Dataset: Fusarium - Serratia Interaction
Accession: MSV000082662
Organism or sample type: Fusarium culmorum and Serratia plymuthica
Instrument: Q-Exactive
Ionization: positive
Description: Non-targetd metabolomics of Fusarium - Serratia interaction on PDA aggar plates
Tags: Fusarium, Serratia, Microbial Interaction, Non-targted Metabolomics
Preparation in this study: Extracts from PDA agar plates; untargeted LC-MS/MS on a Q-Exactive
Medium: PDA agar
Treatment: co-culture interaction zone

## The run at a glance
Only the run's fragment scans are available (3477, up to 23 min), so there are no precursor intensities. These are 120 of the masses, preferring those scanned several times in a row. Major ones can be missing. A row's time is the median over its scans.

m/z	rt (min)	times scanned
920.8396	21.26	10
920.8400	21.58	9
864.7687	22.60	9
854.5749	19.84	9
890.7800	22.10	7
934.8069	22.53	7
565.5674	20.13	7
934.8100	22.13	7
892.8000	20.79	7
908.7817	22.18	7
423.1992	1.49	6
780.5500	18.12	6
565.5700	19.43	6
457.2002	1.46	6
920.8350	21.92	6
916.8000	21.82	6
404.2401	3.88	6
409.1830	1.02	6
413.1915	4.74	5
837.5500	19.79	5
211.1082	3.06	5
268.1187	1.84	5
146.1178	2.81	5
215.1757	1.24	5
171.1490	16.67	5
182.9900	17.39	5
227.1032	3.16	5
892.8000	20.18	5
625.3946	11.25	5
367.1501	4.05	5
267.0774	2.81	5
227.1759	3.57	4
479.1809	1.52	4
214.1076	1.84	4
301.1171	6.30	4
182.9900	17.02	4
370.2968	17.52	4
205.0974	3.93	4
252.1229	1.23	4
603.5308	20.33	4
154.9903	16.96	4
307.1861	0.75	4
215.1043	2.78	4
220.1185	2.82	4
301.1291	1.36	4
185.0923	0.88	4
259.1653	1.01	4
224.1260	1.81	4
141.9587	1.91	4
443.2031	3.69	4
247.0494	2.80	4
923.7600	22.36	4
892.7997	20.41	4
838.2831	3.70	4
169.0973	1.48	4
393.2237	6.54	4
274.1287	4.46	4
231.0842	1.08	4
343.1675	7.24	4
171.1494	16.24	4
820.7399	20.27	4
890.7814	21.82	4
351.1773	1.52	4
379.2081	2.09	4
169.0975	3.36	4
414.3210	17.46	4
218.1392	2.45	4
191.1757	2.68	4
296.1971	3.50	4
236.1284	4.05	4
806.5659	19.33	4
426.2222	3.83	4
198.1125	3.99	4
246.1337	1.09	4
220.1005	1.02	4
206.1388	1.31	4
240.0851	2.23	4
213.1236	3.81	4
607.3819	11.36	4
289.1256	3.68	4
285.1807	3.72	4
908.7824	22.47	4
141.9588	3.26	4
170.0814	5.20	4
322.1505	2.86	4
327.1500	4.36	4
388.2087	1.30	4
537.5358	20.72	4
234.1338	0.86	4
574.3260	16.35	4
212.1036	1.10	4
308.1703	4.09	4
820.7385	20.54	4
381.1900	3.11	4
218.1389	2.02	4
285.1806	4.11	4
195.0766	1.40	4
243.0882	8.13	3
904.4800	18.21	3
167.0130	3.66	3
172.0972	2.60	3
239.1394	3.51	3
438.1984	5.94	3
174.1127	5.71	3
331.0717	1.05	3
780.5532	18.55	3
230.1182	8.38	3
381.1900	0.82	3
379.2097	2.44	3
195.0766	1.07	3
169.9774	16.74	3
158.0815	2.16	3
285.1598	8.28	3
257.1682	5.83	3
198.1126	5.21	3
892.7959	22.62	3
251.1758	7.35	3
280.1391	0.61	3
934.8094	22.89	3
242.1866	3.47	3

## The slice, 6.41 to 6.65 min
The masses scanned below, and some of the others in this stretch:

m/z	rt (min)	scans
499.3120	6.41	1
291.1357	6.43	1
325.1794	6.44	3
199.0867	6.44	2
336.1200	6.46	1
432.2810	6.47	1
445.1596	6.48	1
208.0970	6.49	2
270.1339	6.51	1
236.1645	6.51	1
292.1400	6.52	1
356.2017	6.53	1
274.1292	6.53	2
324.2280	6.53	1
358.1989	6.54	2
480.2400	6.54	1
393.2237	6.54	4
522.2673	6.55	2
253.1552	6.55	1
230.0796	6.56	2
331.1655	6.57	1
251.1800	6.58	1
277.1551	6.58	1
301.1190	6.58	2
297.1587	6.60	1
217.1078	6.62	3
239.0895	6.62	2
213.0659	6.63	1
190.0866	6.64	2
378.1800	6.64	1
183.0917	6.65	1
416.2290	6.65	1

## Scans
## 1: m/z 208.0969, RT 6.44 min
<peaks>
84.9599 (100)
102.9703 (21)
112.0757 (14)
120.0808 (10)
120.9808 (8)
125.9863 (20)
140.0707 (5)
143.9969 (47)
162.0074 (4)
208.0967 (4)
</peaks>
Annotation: Reads as calcium adduct ion (CaC5H18N3O3+). Confidence 0.67.

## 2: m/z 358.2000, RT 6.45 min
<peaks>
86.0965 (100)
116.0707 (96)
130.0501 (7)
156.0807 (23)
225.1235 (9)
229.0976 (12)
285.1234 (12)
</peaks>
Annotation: C16H28N3O6+; most likely C16H27N3O6 as [M+H]+. No structure assigned. Confidence 0.94.
Ranked candidates for C16H27N3O6 [M+H]+: 0.12 CCC(C)C(NC(=O)C(CO)NC(C)=O)C(=O)N1CCCC1C(=O)O (in silico); 0.88 not listed
Annotated peaks: 86.0965 = C5H12N+; 116.0707 = C5H10NO2+; 130.0501 = C5H8NO3+; 156.0807 = C11H10N+; 225.1235 = C11H17N2O3+; 229.0976 = C13H13N2O2+

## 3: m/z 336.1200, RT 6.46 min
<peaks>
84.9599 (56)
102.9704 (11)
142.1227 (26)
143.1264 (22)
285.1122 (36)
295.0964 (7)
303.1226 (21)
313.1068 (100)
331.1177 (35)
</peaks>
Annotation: Reads as calcium adduct ion (CaC11H24N2O7+). Confidence 0.58.

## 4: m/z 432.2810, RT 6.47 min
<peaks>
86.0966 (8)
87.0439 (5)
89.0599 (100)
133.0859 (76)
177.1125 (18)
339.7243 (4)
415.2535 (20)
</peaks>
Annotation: Likely Nonaethylene glycol, OCCOCCOCCOCCOCCOCCOCCOCCOCCO (C18H38O10, [M+NH4]+). Confidence 0.87. Likely class: Organooxygen compounds.
Ranked candidates for C18H38O10 [M+NH4]+: 0.87 Nonaethylene glycol, OCCOCCOCCOCCOCCOCCOCCOCCOCCO; 0.13 not listed
Annotated peaks: 87.0439 = C4H7O2+; 89.0599 = C4H9O2+ (piece *CCOCCO); 133.0859 = C6H13O3+ (piece *CCOCCOCCO); 177.1125 = C8H17O4+ (piece *CCOCCOCCOCCO); 415.2535 = C18H39O10+ (loss of NH3)

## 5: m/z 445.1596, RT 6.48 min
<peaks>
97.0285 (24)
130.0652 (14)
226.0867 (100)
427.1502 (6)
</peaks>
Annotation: Candidate ion formulas, none certain: C22H25N2O8+ 0.54. Top candidate: [M+H]+ of C22H24N2O8. Under C22H25N2O8+: peaks explained: 427.1502 C22H23N2O7+, 226.0867 C14H12NO2+, 130.0652 C9H8N+, 97.0285 C5H5O2+.

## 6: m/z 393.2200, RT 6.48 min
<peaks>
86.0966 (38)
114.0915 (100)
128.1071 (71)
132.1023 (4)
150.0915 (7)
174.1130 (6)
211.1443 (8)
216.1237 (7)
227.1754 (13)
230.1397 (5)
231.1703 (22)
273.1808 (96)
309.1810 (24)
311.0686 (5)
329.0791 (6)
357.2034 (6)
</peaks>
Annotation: Small ions: 174.1130 C8H16NO3+, 150.0915 C9H12NO+, 86.0966 C5H12N+.

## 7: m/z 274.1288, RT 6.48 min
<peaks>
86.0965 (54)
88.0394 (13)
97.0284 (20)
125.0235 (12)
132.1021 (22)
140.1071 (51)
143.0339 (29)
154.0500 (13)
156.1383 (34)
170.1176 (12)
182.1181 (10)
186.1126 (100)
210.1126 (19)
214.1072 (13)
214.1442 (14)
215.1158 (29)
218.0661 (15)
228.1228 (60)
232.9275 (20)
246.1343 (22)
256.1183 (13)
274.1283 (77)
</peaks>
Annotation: The ion is C12H20NO6+. Confidence 0.99.
Annotated peaks: 86.0965 = C5H12N+; 88.0394 = C3H6NO2+; 97.0284 = C5H5O2+; 125.0235 = C6H5O3+; 132.1021 = C6H14NO2+; 140.1071 = C8H14NO+; 143.0339 = C6H7O4+; 154.0500 = C7H8NO3+; 156.1383 = C9H18NO+; 170.1176 = C9H16NO2+; 182.1181 = C10H16NO2+ (loss of C2H4O4); 186.1126 = C9H16NO3+ (loss of C3H4O3); 210.1126 = C11H16NO3+ (loss of CH2O2 + H2O); 214.1072 = C10H16NO4+ (loss of C2H4O2); 218.0661 = C8H12NO6+ (loss of C4H8); 228.1228 = C11H18NO4+ (loss of CH2O2); 246.1343 = C11H20NO5+ (loss of CO); 256.1183 = C12H18NO5+ (loss of H2O); 274.1283 = C12H20NO6+ precursor

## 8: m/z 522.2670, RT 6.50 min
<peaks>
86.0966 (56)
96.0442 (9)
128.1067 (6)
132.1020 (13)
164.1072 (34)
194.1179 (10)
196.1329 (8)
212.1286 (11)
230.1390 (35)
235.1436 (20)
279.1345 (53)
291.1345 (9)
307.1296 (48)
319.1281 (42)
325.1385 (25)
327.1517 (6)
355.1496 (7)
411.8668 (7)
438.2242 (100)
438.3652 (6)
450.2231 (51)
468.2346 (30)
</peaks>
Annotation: Neutral losses: 3 H2O to 468.2346. Small ions: 86.0966 C5H12N+.

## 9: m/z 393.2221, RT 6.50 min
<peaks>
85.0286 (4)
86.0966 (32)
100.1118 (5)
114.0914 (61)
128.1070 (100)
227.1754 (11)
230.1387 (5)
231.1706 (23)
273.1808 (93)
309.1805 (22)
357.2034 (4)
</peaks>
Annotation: C17H33N2O8+; most likely C17H32N2O8 as [M+H]+. No structure assigned. Confidence 0.72.
Annotated peaks: 85.0286 = C4H5O2+; 86.0966 = C5H12N+; 100.1118 = C6H14N+; 114.0914 = C6H12NO+; 128.1070 = C7H14NO+; 227.1754 = C12H23N2O2+; 230.1387 = C11H20NO4+; 231.1706 = C11H23N2O3+; 273.1808 = C13H25N2O4+; 309.1805 = C16H25N2O4+; 357.2034 = C17H29N2O6+ (loss of 2 H2O)

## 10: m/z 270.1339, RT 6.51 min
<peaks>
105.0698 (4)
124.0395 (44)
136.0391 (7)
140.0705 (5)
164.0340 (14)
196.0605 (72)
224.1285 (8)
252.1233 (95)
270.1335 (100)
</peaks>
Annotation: C13H20NO5+; most likely C13H19NO5 as [M+H]+. No structure assigned. Confidence 0.86. Likely class: Carboxylic acids and derivatives.
Ranked candidates for C13H19NO5 [M+H]+: 0.13 COC(O)(CC(C)C)C1Oc2cc(C)[nH]c(=O)c2O1; 0.87 not listed
Annotated peaks: 105.0698 = C8H9+; 124.0395 = C6H6NO2+; 136.0391 = C7H6NO2+; 140.0705 = C7H10NO2+; 196.0605 = C9H10NO4+ (loss of C4H10O); 224.1285 = C12H18NO3+ (loss of CH2O2); 252.1233 = C13H18NO4+ (loss of H2O); 270.1335 = C13H20NO5+ precursor

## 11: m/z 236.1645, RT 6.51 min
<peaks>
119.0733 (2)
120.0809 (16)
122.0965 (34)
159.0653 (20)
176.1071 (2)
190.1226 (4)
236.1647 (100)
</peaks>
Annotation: The ion is C14H22NO2+. Confidence 0.99.
Annotated peaks: 120.0809 = C8H10N+; 122.0965 = C8H12N+; 176.1071 = C11H14NO+ (loss of C3H8O); 190.1226 = C12H16NO+ (loss of C2H6O); 236.1647 = C14H22NO2+ precursor

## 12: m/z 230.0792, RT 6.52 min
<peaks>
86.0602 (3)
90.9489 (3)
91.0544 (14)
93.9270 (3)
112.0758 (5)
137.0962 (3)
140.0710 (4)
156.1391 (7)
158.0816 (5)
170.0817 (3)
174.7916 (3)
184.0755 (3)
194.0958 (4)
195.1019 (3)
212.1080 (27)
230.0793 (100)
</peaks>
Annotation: The ion is C11H13NNaO3+. This ion alone may not settle the call.

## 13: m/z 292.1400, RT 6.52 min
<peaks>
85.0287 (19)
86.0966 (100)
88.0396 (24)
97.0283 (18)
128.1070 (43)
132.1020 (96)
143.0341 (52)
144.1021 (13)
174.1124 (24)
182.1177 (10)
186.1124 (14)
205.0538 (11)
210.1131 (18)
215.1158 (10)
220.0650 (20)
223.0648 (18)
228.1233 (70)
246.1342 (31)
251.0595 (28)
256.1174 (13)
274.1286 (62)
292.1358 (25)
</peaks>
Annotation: C12H22NO7+; most likely C12H21NO7 as [M+H]+. No structure assigned. Confidence 0.81. Likely class: Carboxylic acids and derivatives.
Ranked candidates for C12H21NO7 [M+H]+: 0.06 CC(C)CC(N=CC1(O)OCC(O)C(O)C1O)C(=O)O; 0.04 CC(C)CC(NCC1(O)OC(CO)C(=O)C1O)C(=O)O (in silico); 0.90 not listed
Annotated peaks: 85.0287 = C4H5O2+; 86.0966 = C5H12N+; 88.0396 = C3H6NO2+; 97.0283 = C5H5O2+; 128.1070 = C7H14NO+; 132.1020 = C6H14NO2+; 143.0341 = C6H7O4+; 144.1021 = C7H14NO2+; 174.1124 = C8H16NO3+; 182.1177 = C10H16NO2+; 186.1124 = C9H16NO3+; 210.1131 = C11H16NO3+; 228.1233 = C11H18NO4+ (loss of CH2O2 + H2O); 246.1342 = C11H20NO5+ (loss of CH2O2); 256.1174 = C12H18NO5+ (loss of 2 H2O); 274.1286 = C12H20NO6+ (loss of H2O)

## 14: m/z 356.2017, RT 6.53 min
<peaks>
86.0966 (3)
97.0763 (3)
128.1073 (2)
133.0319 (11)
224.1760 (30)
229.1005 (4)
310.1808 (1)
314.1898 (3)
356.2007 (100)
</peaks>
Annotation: Small ions: 128.1073 C7H14NO+, 97.0763 C5H9N2+, 86.0966 C5H12N+.

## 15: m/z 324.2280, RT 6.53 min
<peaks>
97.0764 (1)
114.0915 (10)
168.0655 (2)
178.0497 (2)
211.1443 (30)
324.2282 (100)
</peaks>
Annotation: Best ion formula, uncertain: C17H30N3O3+. Confidence 0.58.
Annotated peaks: 97.0764 = C5H9N2+; 114.0915 = C6H12NO+; 168.0655 = C8H10NO3+; 178.0497 = C9H8NO3+; 211.1443 = C11H19N2O2+; 324.2282 = C17H30N3O3+ precursor

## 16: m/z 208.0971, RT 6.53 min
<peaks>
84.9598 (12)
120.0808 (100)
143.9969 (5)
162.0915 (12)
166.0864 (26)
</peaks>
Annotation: Neutral formula C11H13NO3 ([M+H]+); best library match N-acetylphenylalanine, SMILES CC(=O)NC(Cc1ccccc1)C(=O)O. (Organic acids and derivatives / Carboxylic acids and derivatives).
Annotated peaks: 120.0808 = C8H10N+ phenylalanine immonium; 162.0915 = C10H12NO+ (loss of CH2O2); 166.0864 = C9H12NO2+ (loss of C2H2O)

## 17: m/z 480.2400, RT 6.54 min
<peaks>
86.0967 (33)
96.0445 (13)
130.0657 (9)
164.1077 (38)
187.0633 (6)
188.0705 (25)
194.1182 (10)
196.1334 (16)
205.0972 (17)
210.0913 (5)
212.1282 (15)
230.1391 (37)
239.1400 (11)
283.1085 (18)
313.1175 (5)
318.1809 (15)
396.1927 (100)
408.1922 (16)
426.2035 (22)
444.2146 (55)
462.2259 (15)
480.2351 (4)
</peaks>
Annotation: Small ions: 164.1077 C10H14NO+, 130.0657 C9H8N+, 86.0967 C5H12N+.

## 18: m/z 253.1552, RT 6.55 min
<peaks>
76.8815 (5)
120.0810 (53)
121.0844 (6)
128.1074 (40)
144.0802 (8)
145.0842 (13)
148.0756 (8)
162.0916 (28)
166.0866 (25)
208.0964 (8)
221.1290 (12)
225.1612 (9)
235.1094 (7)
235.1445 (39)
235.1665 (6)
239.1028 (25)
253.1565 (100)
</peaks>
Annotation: Best ion formula, uncertain: C13H21N2O3+. Confidence 0.60.
Annotated peaks: 120.0810 = C8H10N+; 128.1074 = C7H14NO+; 144.0802 = C10H10N+; 148.0756 = C9H10NO+; 162.0916 = C10H12NO+ (loss of C3H9NO2); 166.0866 = C9H12NO2+ (loss of C4H9NO); 208.0964 = C11H14NO3+ (loss of C2H7N); 221.1290 = C12H17N2O2+ (loss of CH4O); 225.1612 = C12H21N2O2+ (loss of CO); 235.1445 = C13H19N2O2+ (loss of H2O); 253.1565 = C13H21N2O3+ precursor

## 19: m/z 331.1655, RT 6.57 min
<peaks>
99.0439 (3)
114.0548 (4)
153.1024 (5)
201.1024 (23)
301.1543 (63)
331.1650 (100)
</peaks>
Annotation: Tentatively Quinocarcin, COc1cccc2c1C1COC3C4CC(C(=O)O)C(C(C2)N13)N4C (C18H22N2O4, [M+H]+). Confidence 0.53.
Ranked candidates for C18H22N2O4 [M+H]+: 0.53 Quinocarcin, COc1cccc2c1C1COC3C4CC(C(=O)O)C(C(C2)N13)N4C; 0.05 Quinocarmycin, COc1cccc2c1C1(C)COC3C4CC(C(=O)O)C(N4)C(C2)N31; 0.42 not listed
Annotated peaks: 99.0439 = C5H7O2+; 114.0548 = C5H8NO2+; 153.1024 = C8H13N2O+; 201.1024 = C12H13N2O+; 301.1543 = C17H21N2O3+ (loss of CH2O); 331.1650 = C18H23N2O4+ precursor

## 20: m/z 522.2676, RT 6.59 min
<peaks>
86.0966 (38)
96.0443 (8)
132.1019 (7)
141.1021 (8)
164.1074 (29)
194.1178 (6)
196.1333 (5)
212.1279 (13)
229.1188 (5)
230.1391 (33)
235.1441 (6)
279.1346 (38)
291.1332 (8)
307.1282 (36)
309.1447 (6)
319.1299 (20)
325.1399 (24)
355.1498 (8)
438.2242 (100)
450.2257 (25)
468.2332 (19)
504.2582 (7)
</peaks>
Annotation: Small ions: 164.1074 C10H14NO+, 86.0966 C5H12N+.

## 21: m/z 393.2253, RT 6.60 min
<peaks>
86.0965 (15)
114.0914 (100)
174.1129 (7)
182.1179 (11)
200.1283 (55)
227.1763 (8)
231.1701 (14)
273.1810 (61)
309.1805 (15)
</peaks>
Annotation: C17H33N2O8+; most likely C17H32N2O8 as [M+H]+. No structure assigned. Confidence 0.71.
Annotated peaks: 86.0965 = C5H12N+; 114.0914 = C6H12NO+; 174.1129 = C8H16NO3+; 182.1179 = C10H16NO2+; 200.1283 = C10H18NO3+; 227.1763 = C12H23N2O2+; 231.1701 = C11H23N2O3+; 273.1810 = C13H25N2O4+; 309.1805 = C16H25N2O4+

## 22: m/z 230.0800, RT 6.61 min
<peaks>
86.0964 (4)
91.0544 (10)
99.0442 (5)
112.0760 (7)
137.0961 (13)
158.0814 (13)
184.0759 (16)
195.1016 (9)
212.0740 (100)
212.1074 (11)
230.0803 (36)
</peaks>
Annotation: Appears at about the same time as scan 16, and together they fit one molecule, C11H13NO3, as [M+H]+ there and [M+Na]+ here. From this scan alone: Best ion formula, uncertain: C13H12NO3+. May be an in-source fragment. Much of the strong signal is not assigned to this ion.

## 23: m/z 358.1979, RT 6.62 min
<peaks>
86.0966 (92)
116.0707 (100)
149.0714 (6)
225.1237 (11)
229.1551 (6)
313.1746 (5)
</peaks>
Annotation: C16H28N3O6+; most likely C16H27N3O6 as [M+H]+. No structure assigned. Confidence 0.96. Likely class: Carboxylic acids and derivatives.
Ranked candidates for C16H27N3O6 [M+H]+: 0.12 CCC(C)C(NC(=O)C(CO)NC(C)=O)C(=O)N1CCCC1C(=O)O (in silico); 0.88 not listed
Annotated peaks: 86.0966 = C5H12N+; 116.0707 = C5H10NO2+; 149.0714 = C8H9N2O+; 225.1237 = C11H17N2O3+; 229.1551 = C11H21N2O3+; 313.1746 = C15H25N2O5+ (loss of CH3NO)

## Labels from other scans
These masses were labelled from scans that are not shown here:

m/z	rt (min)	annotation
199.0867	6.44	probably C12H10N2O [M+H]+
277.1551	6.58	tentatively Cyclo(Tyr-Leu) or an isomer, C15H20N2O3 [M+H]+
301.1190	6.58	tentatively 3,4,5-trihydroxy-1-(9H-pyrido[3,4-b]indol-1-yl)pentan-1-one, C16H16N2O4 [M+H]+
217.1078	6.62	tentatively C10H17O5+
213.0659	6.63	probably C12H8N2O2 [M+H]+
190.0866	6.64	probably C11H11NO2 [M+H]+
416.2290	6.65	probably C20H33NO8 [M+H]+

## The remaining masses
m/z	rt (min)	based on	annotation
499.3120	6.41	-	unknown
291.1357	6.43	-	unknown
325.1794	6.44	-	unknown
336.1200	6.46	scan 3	probably a calcium adduct ion
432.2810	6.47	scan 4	likely Nonaethylene glycol, C18H38O10 [M+NH4]+, usually a lab contaminant
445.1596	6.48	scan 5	unknown
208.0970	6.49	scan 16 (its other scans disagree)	putatively N-acetylphenylalanine, C11H13NO3 [M+H]+
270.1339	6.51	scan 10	probably C13H19NO5 [M+H]+
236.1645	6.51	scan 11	C14H22NO2+
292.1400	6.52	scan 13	probably C12H21NO7 [M+H]+
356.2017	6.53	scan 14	unknown
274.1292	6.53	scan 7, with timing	probably [M+H-H2O]+ of the molecule that gives 292.1400 (C12H21NO7)
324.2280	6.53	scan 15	tentatively C17H30N3O3+
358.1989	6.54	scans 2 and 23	probably C16H27N3O6 [M+H]+
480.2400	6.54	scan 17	unknown
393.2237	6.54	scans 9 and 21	probably C17H32N2O8 [M+H]+
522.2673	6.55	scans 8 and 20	unknown
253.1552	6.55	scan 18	tentatively C13H21N2O3+
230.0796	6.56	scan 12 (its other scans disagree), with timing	probably [M+Na]+ of the molecule that gives 208.0970 (putatively N-acetylphenylalanine)
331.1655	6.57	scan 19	tentatively Quinocarcin, C18H22N2O4 [M+H]+
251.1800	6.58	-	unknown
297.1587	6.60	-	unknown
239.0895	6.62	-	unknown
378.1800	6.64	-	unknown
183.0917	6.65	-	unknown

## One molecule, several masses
- At 6.49 min, 2 masses probably come from one molecule, putatively N-acetylphenylalanine (C11H13NO3): 208.0970 [M+H]+ and 230.0796 [M+Na]+.
- At 6.52 min, 2 masses probably come from one molecule, C12H21NO7: 292.1400 [M+H]+ and 274.1292 [M+H-H2O]+.